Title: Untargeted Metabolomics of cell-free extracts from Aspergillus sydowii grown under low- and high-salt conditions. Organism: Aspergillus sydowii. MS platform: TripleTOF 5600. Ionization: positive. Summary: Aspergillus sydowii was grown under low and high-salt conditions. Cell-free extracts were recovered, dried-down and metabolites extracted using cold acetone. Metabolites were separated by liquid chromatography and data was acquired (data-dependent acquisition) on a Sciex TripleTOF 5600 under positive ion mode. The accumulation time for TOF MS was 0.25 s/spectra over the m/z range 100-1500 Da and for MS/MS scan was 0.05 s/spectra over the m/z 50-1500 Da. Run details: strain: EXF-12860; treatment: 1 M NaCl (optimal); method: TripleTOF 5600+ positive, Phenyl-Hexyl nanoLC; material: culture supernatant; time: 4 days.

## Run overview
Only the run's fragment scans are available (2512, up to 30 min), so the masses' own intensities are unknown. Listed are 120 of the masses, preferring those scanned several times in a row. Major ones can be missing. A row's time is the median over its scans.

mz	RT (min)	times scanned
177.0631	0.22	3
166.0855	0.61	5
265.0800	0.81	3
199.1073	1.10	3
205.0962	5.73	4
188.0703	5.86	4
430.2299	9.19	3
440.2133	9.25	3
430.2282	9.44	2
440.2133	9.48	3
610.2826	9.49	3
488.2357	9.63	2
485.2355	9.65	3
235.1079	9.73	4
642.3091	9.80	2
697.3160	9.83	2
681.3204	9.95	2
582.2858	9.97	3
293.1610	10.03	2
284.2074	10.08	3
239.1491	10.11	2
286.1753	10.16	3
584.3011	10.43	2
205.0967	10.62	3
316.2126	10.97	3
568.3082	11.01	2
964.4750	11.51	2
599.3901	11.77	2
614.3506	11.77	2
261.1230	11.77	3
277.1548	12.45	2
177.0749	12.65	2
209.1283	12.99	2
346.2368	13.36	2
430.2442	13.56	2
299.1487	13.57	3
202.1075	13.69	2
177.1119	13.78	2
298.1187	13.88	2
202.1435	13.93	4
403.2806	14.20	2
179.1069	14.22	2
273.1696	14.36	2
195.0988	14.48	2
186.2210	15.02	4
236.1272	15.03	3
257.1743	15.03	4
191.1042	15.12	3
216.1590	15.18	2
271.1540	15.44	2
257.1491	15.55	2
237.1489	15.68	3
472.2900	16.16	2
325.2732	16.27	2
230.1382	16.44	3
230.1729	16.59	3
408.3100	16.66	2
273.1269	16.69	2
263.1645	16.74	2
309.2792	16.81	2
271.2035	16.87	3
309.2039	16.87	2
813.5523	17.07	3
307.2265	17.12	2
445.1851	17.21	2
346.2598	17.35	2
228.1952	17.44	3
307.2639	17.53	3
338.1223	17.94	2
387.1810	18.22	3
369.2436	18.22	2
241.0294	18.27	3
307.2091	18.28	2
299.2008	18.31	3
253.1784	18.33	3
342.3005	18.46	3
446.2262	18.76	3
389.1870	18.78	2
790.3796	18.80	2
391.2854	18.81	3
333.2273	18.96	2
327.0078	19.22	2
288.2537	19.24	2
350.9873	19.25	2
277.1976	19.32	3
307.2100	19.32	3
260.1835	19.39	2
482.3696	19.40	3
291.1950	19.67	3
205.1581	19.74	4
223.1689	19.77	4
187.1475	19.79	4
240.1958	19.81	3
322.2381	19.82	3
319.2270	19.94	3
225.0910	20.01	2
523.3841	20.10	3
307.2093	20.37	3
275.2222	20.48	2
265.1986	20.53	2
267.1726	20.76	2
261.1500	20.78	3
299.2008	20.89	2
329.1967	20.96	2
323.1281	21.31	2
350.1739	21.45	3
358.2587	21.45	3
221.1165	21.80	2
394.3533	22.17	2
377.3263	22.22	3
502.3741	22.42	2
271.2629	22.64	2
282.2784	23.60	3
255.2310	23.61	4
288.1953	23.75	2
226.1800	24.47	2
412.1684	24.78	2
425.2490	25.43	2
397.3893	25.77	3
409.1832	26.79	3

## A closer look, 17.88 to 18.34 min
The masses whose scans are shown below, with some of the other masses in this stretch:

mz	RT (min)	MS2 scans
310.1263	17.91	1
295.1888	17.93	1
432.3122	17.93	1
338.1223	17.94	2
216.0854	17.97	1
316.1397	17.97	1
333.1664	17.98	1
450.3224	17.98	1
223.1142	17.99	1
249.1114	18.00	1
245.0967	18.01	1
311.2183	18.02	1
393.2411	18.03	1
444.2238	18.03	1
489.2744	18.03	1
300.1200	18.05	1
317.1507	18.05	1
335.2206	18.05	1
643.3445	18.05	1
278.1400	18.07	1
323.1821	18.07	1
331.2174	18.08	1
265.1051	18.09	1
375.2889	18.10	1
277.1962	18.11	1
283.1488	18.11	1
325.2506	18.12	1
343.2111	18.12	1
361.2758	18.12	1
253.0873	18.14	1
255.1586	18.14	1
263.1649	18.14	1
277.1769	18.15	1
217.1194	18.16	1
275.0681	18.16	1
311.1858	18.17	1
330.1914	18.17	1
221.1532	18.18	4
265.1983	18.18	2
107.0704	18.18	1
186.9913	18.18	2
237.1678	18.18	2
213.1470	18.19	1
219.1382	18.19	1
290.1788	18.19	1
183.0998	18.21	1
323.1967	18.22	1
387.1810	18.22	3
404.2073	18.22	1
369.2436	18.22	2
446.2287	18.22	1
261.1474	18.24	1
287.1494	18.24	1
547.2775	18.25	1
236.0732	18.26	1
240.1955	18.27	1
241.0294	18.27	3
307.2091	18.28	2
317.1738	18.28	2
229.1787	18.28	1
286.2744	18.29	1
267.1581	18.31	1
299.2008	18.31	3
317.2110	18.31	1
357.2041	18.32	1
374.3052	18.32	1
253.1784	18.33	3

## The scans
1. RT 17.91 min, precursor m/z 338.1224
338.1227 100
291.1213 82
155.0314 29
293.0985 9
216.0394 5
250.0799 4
Likely formula C14H21NO7 ([M+Na]+, ion C14H21NNaO7+).

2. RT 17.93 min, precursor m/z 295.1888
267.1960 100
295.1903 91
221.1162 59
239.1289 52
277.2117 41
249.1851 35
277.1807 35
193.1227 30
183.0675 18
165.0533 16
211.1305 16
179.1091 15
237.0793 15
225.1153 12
Ion formula probably C17H27O4+. This scan alone may not settle the call. (p = 0.80).
Assigned peaks: 165.0533 C9H9O3+ loss of C8H18O; 193.1227 C12H17O2+ loss of C5H10O2; 221.1162 C13H17O3+ loss of C4H10O; 239.1289 C13H19O4+ loss of C4H8; 249.1851 C16H25O2+ loss of CH2O2; 267.1960 C16H27O3+ loss of CO; 277.1807 C17H25O3+ loss of H2O; 295.1903 C17H27O4+ (precursor)

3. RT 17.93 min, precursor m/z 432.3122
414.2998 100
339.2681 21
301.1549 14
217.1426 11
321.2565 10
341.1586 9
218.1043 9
The ion is C26H42NO4+. (p = 0.99).
Assigned peaks: 217.1426 C11H21O4+; 321.2565 C24H33+; 339.2681 C24H35O+ loss of C2H7NO3; 414.2998 C26H40NO3+ loss of H2O

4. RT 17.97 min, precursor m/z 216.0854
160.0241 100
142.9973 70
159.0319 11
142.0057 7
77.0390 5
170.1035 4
Ranked ion formulas (unconfirmed): C9H14NO5+, score 0.51. If right, neutral C9H13NO5, [M+H]+. Under C9H14NO5+: peaks explained: 160.0241 C5H6NO5+, 142.9973 C5H3O5+, 77.0390 C6H5+. Neutral losses: C4H8 to 160.0241.

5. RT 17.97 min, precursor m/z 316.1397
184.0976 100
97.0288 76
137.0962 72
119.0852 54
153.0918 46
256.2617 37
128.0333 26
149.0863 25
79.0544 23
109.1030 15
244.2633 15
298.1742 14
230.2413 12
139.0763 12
Appears at about the same time as scan 1, and the two masses fit one molecule, C14H21NO7, as [M+Na]+ there and [M+H]+ here. Without that clue: Ranked ion formulas (unconfirmed): C14H22NO7+, score 0.77. If right, neutral C14H21NO7, [M+H]+. Under C14H22NO7+: fragment formulas: 184.0976 C9H14NO3+, 153.0918 C9H13O2+, 139.0763 C8H11O2+, 137.0962 C9H13O+, 128.0333 C5H6NO3+, 119.0852 C9H11+, 97.0288 C5H5O2+, 79.0544 C6H7+. Neutral losses: C5H8O4 to 184.0976.

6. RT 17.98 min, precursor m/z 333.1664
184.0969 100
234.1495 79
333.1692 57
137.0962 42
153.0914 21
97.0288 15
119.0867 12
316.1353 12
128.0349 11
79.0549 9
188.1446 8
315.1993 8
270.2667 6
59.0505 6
Comes out with scan 1, and the two masses fit one molecule, C14H21NO7, as [M+Na]+ there and [M+NH4]+ here. That would make the ion C14H25N2O7+.
Assigned peaks: 59.0505 C3H7O+; 79.0549 C6H7+; 97.0288 C5H5O2+; 119.0867 C9H11+; 128.0349 C5H6NO3+; 137.0962 C9H13O+ loss of C5H12N2O6; 153.0914 C9H13O2+ loss of C5H12N2O5; 184.0969 C9H14NO3+ loss of C5H11NO4; 188.1446 C13H18N+; 333.1692 C14H25N2O7+ (precursor)

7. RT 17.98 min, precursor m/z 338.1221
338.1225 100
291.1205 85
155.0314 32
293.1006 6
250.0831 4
Likely formula C14H21NO7 ([M+Na]+, ion C14H21NNaO7+).

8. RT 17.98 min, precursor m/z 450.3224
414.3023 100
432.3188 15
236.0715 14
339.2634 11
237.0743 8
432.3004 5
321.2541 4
Tentatively glycodeoxycholic acid, CC(CCC(=O)NCC(=O)O)C1CCC2C3CCC4CC(O)CCC4(C)C3CC(O)C12C (C26H43NO5, [M+H]+). (p = 0.58). Class: Steroids and steroid derivatives.
Assigned peaks: 237.0743 C12H13O5+; 414.3023 C26H40NO3+ loss of 2 H2O
Candidates for C26H43NO5 [M+H]+, with the chance of each: 0.58 glycodeoxycholic acid, CC(CCC(=O)NCC(=O)O)C1CCC2C3CCC4CC(O)CCC4(C)C3CC(O)C12C; 0.04 Glycohyodeoxycholic acid, CC(CCC(=O)NCC(=O)O)C1CCC2C3CC(O)C4CC(O)CCC4(C)C3CCC12C; 0.04 Glycoursodeoxycholic acid, CC(CCC(=O)NCC(=O)O)C1CCC2C3C(O)CC4CC(O)CCC4(C)C3CCC12C; 0.34 none of these

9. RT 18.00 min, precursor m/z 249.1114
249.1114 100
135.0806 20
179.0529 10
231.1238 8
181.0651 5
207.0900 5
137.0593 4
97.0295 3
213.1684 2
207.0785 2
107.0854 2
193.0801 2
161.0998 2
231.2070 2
Ion formula probably C14H17O4+. This scan alone may not settle the call. (p = 0.72).
Assigned peaks: 97.0295 C5H5O2+ loss of C9H12O2; 107.0854 C8H11+ loss of C6H6O4; 135.0806 C9H11O+ loss of C5H6O3; 137.0593 C8H9O2+ loss of C6H8O2; 181.0651 C13H9O+; 249.1114 C14H17O4+ (precursor)

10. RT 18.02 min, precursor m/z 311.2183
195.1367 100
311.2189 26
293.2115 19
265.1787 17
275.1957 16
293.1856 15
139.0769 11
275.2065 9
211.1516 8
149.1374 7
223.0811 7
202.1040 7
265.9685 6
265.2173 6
Likely formula C18H30O4 ([M+H]+, ion C18H31O4+). This scan alone may not settle the call. (p = 0.80).
Assigned peaks: 139.0769 C8H11O2+ loss of C10H20O2; 195.1367 C12H19O2+ loss of C6H12O2; 265.1787 C16H25O3+ loss of C2H6O; 265.2173 C17H29O2+ loss of CH2O2; 293.2115 C18H29O3+ loss of H2O; 311.2189 C18H31O4+ (precursor)

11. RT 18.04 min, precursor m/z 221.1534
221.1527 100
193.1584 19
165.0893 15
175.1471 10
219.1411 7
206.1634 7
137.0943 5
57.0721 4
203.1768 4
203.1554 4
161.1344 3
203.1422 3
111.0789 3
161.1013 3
The ion is C14H21O2+. This scan alone may not settle the call.

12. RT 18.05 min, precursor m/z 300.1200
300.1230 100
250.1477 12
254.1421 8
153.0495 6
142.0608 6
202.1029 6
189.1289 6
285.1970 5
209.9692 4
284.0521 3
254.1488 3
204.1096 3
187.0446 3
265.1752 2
Ion formula probably C17H18NO4+. This ion alone may not settle the call.

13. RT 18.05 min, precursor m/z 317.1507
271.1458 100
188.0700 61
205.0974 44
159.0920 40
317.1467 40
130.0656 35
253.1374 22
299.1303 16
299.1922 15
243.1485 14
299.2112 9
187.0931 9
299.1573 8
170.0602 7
Likely formula C17H20N2O4 ([M+H]+, ion C17H21N2O4+). (p = 0.92). Class: Carboxylic acids and derivatives.
Assigned peaks: 130.0656 C9H8N+ loss of C8H13NO4; 159.0920 C10H11N2+ loss of C7H10O4; 170.0602 C11H8NO+ loss of C6H13NO3; 188.0700 C11H10NO2+ loss of C6H11NO2; 205.0974 C11H13N2O2+ loss of C6H8O2; 243.1485 C15H19N2O+ loss of C2H2O3; 271.1458 C16H19N2O2+ loss of CH2O2; 317.1467 C17H21N2O4+ (precursor)

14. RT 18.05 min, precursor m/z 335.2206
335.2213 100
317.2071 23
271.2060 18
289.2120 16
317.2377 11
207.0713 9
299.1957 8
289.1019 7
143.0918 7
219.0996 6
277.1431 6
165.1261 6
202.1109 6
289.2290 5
Likely formula C20H30O4 ([M+H]+, ion C20H31O4+).

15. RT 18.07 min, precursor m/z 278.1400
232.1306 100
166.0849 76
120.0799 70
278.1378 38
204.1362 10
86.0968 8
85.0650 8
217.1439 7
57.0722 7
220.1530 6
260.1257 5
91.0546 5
Likely formula C15H19NO4 ([M+H]+, ion C15H20NO4+). This scan alone may not settle the call. (p = 0.82).
Assigned peaks: 85.0650 C5H9O+ loss of C10H11NO3; 86.0968 C5H12N+ loss of C10H8O4; 91.0546 C7H7+ loss of C8H13NO4; 120.0799 C8H10N+ loss of C7H10O4; 166.0849 C9H12NO2+ loss of C6H8O2; 278.1378 C15H20NO4+ (precursor)

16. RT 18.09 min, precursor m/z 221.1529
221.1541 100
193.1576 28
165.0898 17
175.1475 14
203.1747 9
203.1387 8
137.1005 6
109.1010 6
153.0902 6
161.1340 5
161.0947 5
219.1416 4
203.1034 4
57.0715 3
Likely formula C14H20O2 ([M+H]+, ion C14H21O2+). (p = 0.94).
Assigned peaks: 57.0715 C4H9+ loss of C10H12O2; 109.1010 C8H13+ loss of C6H8O2; 153.0902 C9H13O2+ loss of C5H8; 161.0947 C11H13O+ loss of C3H8O; 161.1340 C12H17+ loss of C2H4O2; 165.0898 C10H13O2+ loss of C4H8; 175.1475 C13H19+ loss of CH2O2; 193.1576 C13H21O+ loss of CO; 221.1541 C14H21O2+ (precursor)
Candidates for C14H20O2 [M+H]+, with the chance of each: 0.15 2,6-Di-tert-butyl-1,4-benzoquinone, CC(C)(C)C1=CC(=O)C=C(C(C)(C)C)C1=O; 0.11 3,5-Di-tert-butyl-o-benzoquinone, CC(C)(C)C1=CC(=O)C(=O)C(C(C)(C)C)=C1; 0.05 CC(C)(C)C1=CC(=O)C(C(C)(C)C)=CC1=O; 0.69 none of these

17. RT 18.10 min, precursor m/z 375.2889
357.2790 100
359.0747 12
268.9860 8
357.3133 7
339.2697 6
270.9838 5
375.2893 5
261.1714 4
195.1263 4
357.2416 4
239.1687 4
Likely formula C24H38O3 ([M+H]+, ion C24H39O3+). (p = 0.83). Class: Steroids and steroid derivatives.
Assigned peaks: 339.2697 C24H35O+ loss of 2 H2O; 357.2790 C24H37O2+ loss of H2O; 375.2893 C24H39O3+ (precursor)

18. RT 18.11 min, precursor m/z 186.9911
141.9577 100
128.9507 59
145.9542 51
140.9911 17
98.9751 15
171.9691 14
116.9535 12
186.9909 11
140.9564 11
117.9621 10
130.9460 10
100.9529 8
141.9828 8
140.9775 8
Likely inorganic or metal-containing ion. (p = 0.80)

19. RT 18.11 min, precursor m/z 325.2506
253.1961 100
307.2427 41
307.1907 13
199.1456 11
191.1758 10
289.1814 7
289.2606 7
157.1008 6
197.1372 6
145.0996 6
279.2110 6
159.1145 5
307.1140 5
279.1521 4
Ranked ion formulas (unconfirmed): C23H33O+, score 0.83; C21H34NaO+, score 0.09. Under C23H33O+: fragments: 307.2427 C23H31+, 279.2110 C21H27+, 253.1961 C19H25+, 157.1008 C12H13+. Neutral losses: H2O to 307.2427.

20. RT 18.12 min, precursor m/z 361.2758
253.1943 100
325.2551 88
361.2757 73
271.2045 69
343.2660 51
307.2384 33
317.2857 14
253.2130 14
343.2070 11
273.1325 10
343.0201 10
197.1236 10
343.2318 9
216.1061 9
Likely formula C23H36O3 ([M+H]+, ion C23H37O3+). (p = 0.74). Class: Steroids and steroid derivatives.
Assigned peaks: 271.2045 C19H27O+ loss of C4H10O2; 317.2857 C22H37O+ loss of CO2; 325.2551 C23H33O+ loss of 2 H2O; 343.2660 C23H35O2+ loss of H2O; 361.2757 C23H37O3+ (precursor)

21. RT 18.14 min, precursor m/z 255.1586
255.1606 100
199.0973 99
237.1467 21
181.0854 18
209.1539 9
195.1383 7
Likely formula C14H22O4 ([M+H]+, ion C14H23O4+). (p = 0.95).
Assigned peaks: 181.0854 C10H13O3+ loss of C4H10O; 195.1383 C12H19O2+ loss of C2H4O2; 199.0973 C10H15O4+ loss of C4H8; 209.1539 C13H21O2+ loss of CH2O2; 237.1467 C14H21O3+ loss of H2O; 255.1606 C14H23O4+ (precursor)
Candidates for C14H22O4 [M+H]+, with the chance of each: 0.06 dibutyl hex-3-ynedioate, CCCCOC(=O)CC#CCC(=O)OCCCC; 0.05 dibutyl 2,3-dimethylidenebutanedioate, C=C(C(=C)C(=O)OCCCC)C(=O)OCCCC; 0.89 none of these

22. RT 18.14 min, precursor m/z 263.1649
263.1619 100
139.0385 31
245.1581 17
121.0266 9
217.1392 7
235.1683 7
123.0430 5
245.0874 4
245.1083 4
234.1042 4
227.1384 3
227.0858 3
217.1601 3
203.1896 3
The ion is C16H23O3+.

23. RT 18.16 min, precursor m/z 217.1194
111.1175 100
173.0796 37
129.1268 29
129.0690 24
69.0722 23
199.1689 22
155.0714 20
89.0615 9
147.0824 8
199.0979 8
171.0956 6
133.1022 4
By mass alone: 111.1175 C8H15+, 89.0615 C4H9O2+.

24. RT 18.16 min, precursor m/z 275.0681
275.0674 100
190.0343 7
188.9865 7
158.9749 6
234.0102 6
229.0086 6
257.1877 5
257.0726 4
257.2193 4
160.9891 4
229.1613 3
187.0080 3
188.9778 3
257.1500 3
Ranked ion formulas (unconfirmed): C10H15N2O5S+, score 0.14.

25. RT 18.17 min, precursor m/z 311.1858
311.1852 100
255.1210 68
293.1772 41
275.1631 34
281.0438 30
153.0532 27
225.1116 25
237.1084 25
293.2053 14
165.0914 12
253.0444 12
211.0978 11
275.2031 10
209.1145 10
Ion formula probably C17H27O5+. (p = 0.61).
Assigned peaks: 153.0532 C8H9O3+ loss of C9H18O2; 165.0914 C10H13O2+ loss of C7H14O3; 211.0978 C11H15O4+ loss of C6H12O; 225.1116 C12H17O4+ loss of C5H10O; 255.1210 C13H19O5+ loss of C4H8; 275.1631 C17H23O3+ loss of 2 H2O; 293.1772 C17H25O4+ loss of H2O; 311.1852 C17H27O5+ (precursor)
Candidates for C17H26O5 [M+H]+, with the chance of each: 0.22 Portentol, CC1OC2(C(C)C(O)C1C)C(C)C1OC(=O)C2(C)C(=O)C1C; 0.78 none of these

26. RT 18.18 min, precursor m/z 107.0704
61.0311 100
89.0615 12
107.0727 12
Likely formula C4H10O3 ([M+H]+, ion C4H11O3+). Some main peaks are unassigned, so the spectrum may be mixed.

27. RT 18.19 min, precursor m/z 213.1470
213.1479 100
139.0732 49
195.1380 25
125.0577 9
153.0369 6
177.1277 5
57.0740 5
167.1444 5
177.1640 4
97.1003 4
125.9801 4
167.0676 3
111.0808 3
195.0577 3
The ion is C12H21O3+. This scan alone may not settle the call.

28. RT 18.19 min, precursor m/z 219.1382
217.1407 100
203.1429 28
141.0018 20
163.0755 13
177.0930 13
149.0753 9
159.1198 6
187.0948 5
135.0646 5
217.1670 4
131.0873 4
Ion formula probably C14H19O2+. This spectrum alone may not be enough to confirm it.

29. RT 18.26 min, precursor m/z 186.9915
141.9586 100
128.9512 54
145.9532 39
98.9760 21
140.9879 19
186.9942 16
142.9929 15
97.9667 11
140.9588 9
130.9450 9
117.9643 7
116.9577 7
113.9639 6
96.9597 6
Likely inorganic or metal-containing ion. (p = 0.80)

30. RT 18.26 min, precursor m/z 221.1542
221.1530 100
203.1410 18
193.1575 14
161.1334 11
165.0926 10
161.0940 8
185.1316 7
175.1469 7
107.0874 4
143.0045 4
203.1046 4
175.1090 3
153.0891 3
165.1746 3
The ion is C14H21O2+. This scan alone may not settle the call. (p = 0.98).
Assigned peaks: 161.1334 C12H17+ loss of C2H4O2; 165.0926 C10H13O2+ loss of C4H8; 175.1469 C13H19+ loss of CH2O2; 185.1316 C14H17+ loss of 2 H2O; 193.1575 C13H21O+ loss of CO; 221.1530 C14H21O2+ (precursor)

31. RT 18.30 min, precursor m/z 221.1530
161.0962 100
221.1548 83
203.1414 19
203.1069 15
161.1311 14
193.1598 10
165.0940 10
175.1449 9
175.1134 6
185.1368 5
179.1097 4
Likely formula C14H20O2 ([M+H]+, ion C14H21O2+). This scan alone may not settle the call. (p = 0.89).
Assigned peaks: 161.0962 C11H13O+ loss of C3H8O; 161.1311 C12H17+ loss of C2H4O2; 175.1134 C12H15O+ loss of C2H6O; 193.1598 C13H21O+ loss of CO; 203.1414 C14H19O+ loss of H2O; 221.1548 C14H21O2+ (precursor)
Candidates for C14H20O2 [M+H]+, with the chance of each: 0.07 2,6-Di-tert-butyl-1,4-benzoquinone, CC(C)(C)C1=CC(=O)C=C(C(C)(C)C)C1=O; 0.03 CC(C)(C)C1=CC(=O)C(C(C)(C)C)=CC1=O; 0.90 none of these

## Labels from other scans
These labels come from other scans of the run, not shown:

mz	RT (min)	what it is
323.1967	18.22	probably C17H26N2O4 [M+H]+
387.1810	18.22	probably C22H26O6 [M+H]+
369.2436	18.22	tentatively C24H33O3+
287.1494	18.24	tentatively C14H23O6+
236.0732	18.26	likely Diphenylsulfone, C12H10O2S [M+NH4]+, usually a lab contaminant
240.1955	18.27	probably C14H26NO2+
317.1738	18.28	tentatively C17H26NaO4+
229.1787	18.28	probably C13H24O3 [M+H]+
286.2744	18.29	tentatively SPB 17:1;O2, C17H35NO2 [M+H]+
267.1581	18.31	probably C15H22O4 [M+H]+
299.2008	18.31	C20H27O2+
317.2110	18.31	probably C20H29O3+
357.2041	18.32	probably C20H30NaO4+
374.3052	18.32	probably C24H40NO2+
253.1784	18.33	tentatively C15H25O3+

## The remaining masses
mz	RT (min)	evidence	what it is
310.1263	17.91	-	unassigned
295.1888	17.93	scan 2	tentatively C17H27O4+
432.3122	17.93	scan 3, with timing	probably [M+H-H2O]+ of the molecule that gives 450.3224 (tentatively glycodeoxycholic acid)
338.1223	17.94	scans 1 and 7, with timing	probably [M+Na]+ of the molecule that gives 333.1664 (C14H21NO7)
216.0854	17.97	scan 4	unassigned
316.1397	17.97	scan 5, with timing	probably [M+H]+ of the molecule that gives 333.1664 (C14H21NO7)
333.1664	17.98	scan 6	probably C14H21NO7 [M+NH4]+
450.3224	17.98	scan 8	tentatively glycodeoxycholic acid, C26H43NO5 [M+H]+
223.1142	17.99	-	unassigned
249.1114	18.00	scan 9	tentatively C14H17O4+
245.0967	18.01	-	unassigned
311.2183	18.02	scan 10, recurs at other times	probably C18H30O4 [M+H]+ (perhaps background, or a peak's tail)
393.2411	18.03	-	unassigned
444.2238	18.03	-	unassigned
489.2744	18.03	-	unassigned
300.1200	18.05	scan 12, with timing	tentatively C17H18NO4+, though it may just be [M+Na]+ of the molecule that gives 278.1400 (C15H19NO4)
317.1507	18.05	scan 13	probably C17H20N2O4 [M+H]+
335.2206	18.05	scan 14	probably C20H30O4 [M+H]+
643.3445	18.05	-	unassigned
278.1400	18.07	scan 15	probably C15H19NO4 [M+H]+
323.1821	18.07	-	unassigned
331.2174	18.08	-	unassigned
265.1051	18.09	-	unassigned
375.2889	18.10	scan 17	probably C24H38O3 [M+H]+
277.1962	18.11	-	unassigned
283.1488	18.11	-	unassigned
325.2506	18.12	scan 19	unassigned
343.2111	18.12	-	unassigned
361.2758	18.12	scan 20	probably C23H36O3 [M+H]+
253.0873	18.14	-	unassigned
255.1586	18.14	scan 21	probably C14H22O4 [M+H]+
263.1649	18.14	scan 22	probably C16H23O3+
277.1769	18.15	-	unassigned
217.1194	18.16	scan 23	unassigned
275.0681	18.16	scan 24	unassigned
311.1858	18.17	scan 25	tentatively C17H27O5+
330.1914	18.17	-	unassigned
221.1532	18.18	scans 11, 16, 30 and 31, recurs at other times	probably C14H20O2 [M+H]+ (perhaps background, or a peak's tail)
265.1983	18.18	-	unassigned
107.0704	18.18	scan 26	probably C4H10O3 [M+H]+ (the spectrum may be mixed)
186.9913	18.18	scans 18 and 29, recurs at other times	probably an inorganic or metal-containing ion (perhaps background, or a peak's tail)
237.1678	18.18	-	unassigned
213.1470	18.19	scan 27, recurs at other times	probably C12H21O3+ (perhaps background, or a peak's tail)
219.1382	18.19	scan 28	tentatively C14H19O2+
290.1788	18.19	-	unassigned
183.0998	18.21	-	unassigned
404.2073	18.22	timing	probably [M+NH4]+ of the molecule that gives 387.1810 (C22H26O6)
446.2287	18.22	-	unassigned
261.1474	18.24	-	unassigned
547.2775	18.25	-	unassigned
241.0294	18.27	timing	probably [M+Na]+ of the molecule that gives 236.0732 (likely Diphenylsulfone), usually a lab contaminant
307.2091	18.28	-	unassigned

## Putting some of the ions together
- At 17.98 min, 3 masses probably come from one molecule, C14H21NO7: 333.1664 [M+NH4]+, 316.1397 [M+H]+ and 338.1223 [M+Na]+.
- At 17.98 min, 2 masses probably come from one molecule, tentatively glycodeoxycholic acid (C26H43NO5): 450.3224 [M+H]+ and 432.3122 [M+H-H2O]+.
- At 18.22 min, 2 masses probably come from one molecule, C22H26O6: 387.1810 [M+H]+ and 404.2073 [M+NH4]+.
- At 18.26 min, 2 masses probably come from one molecule, likely Diphenylsulfone (C12H10O2S), usually a lab contaminant: 236.0732 [M+NH4]+ and 241.0294 [M+Na]+.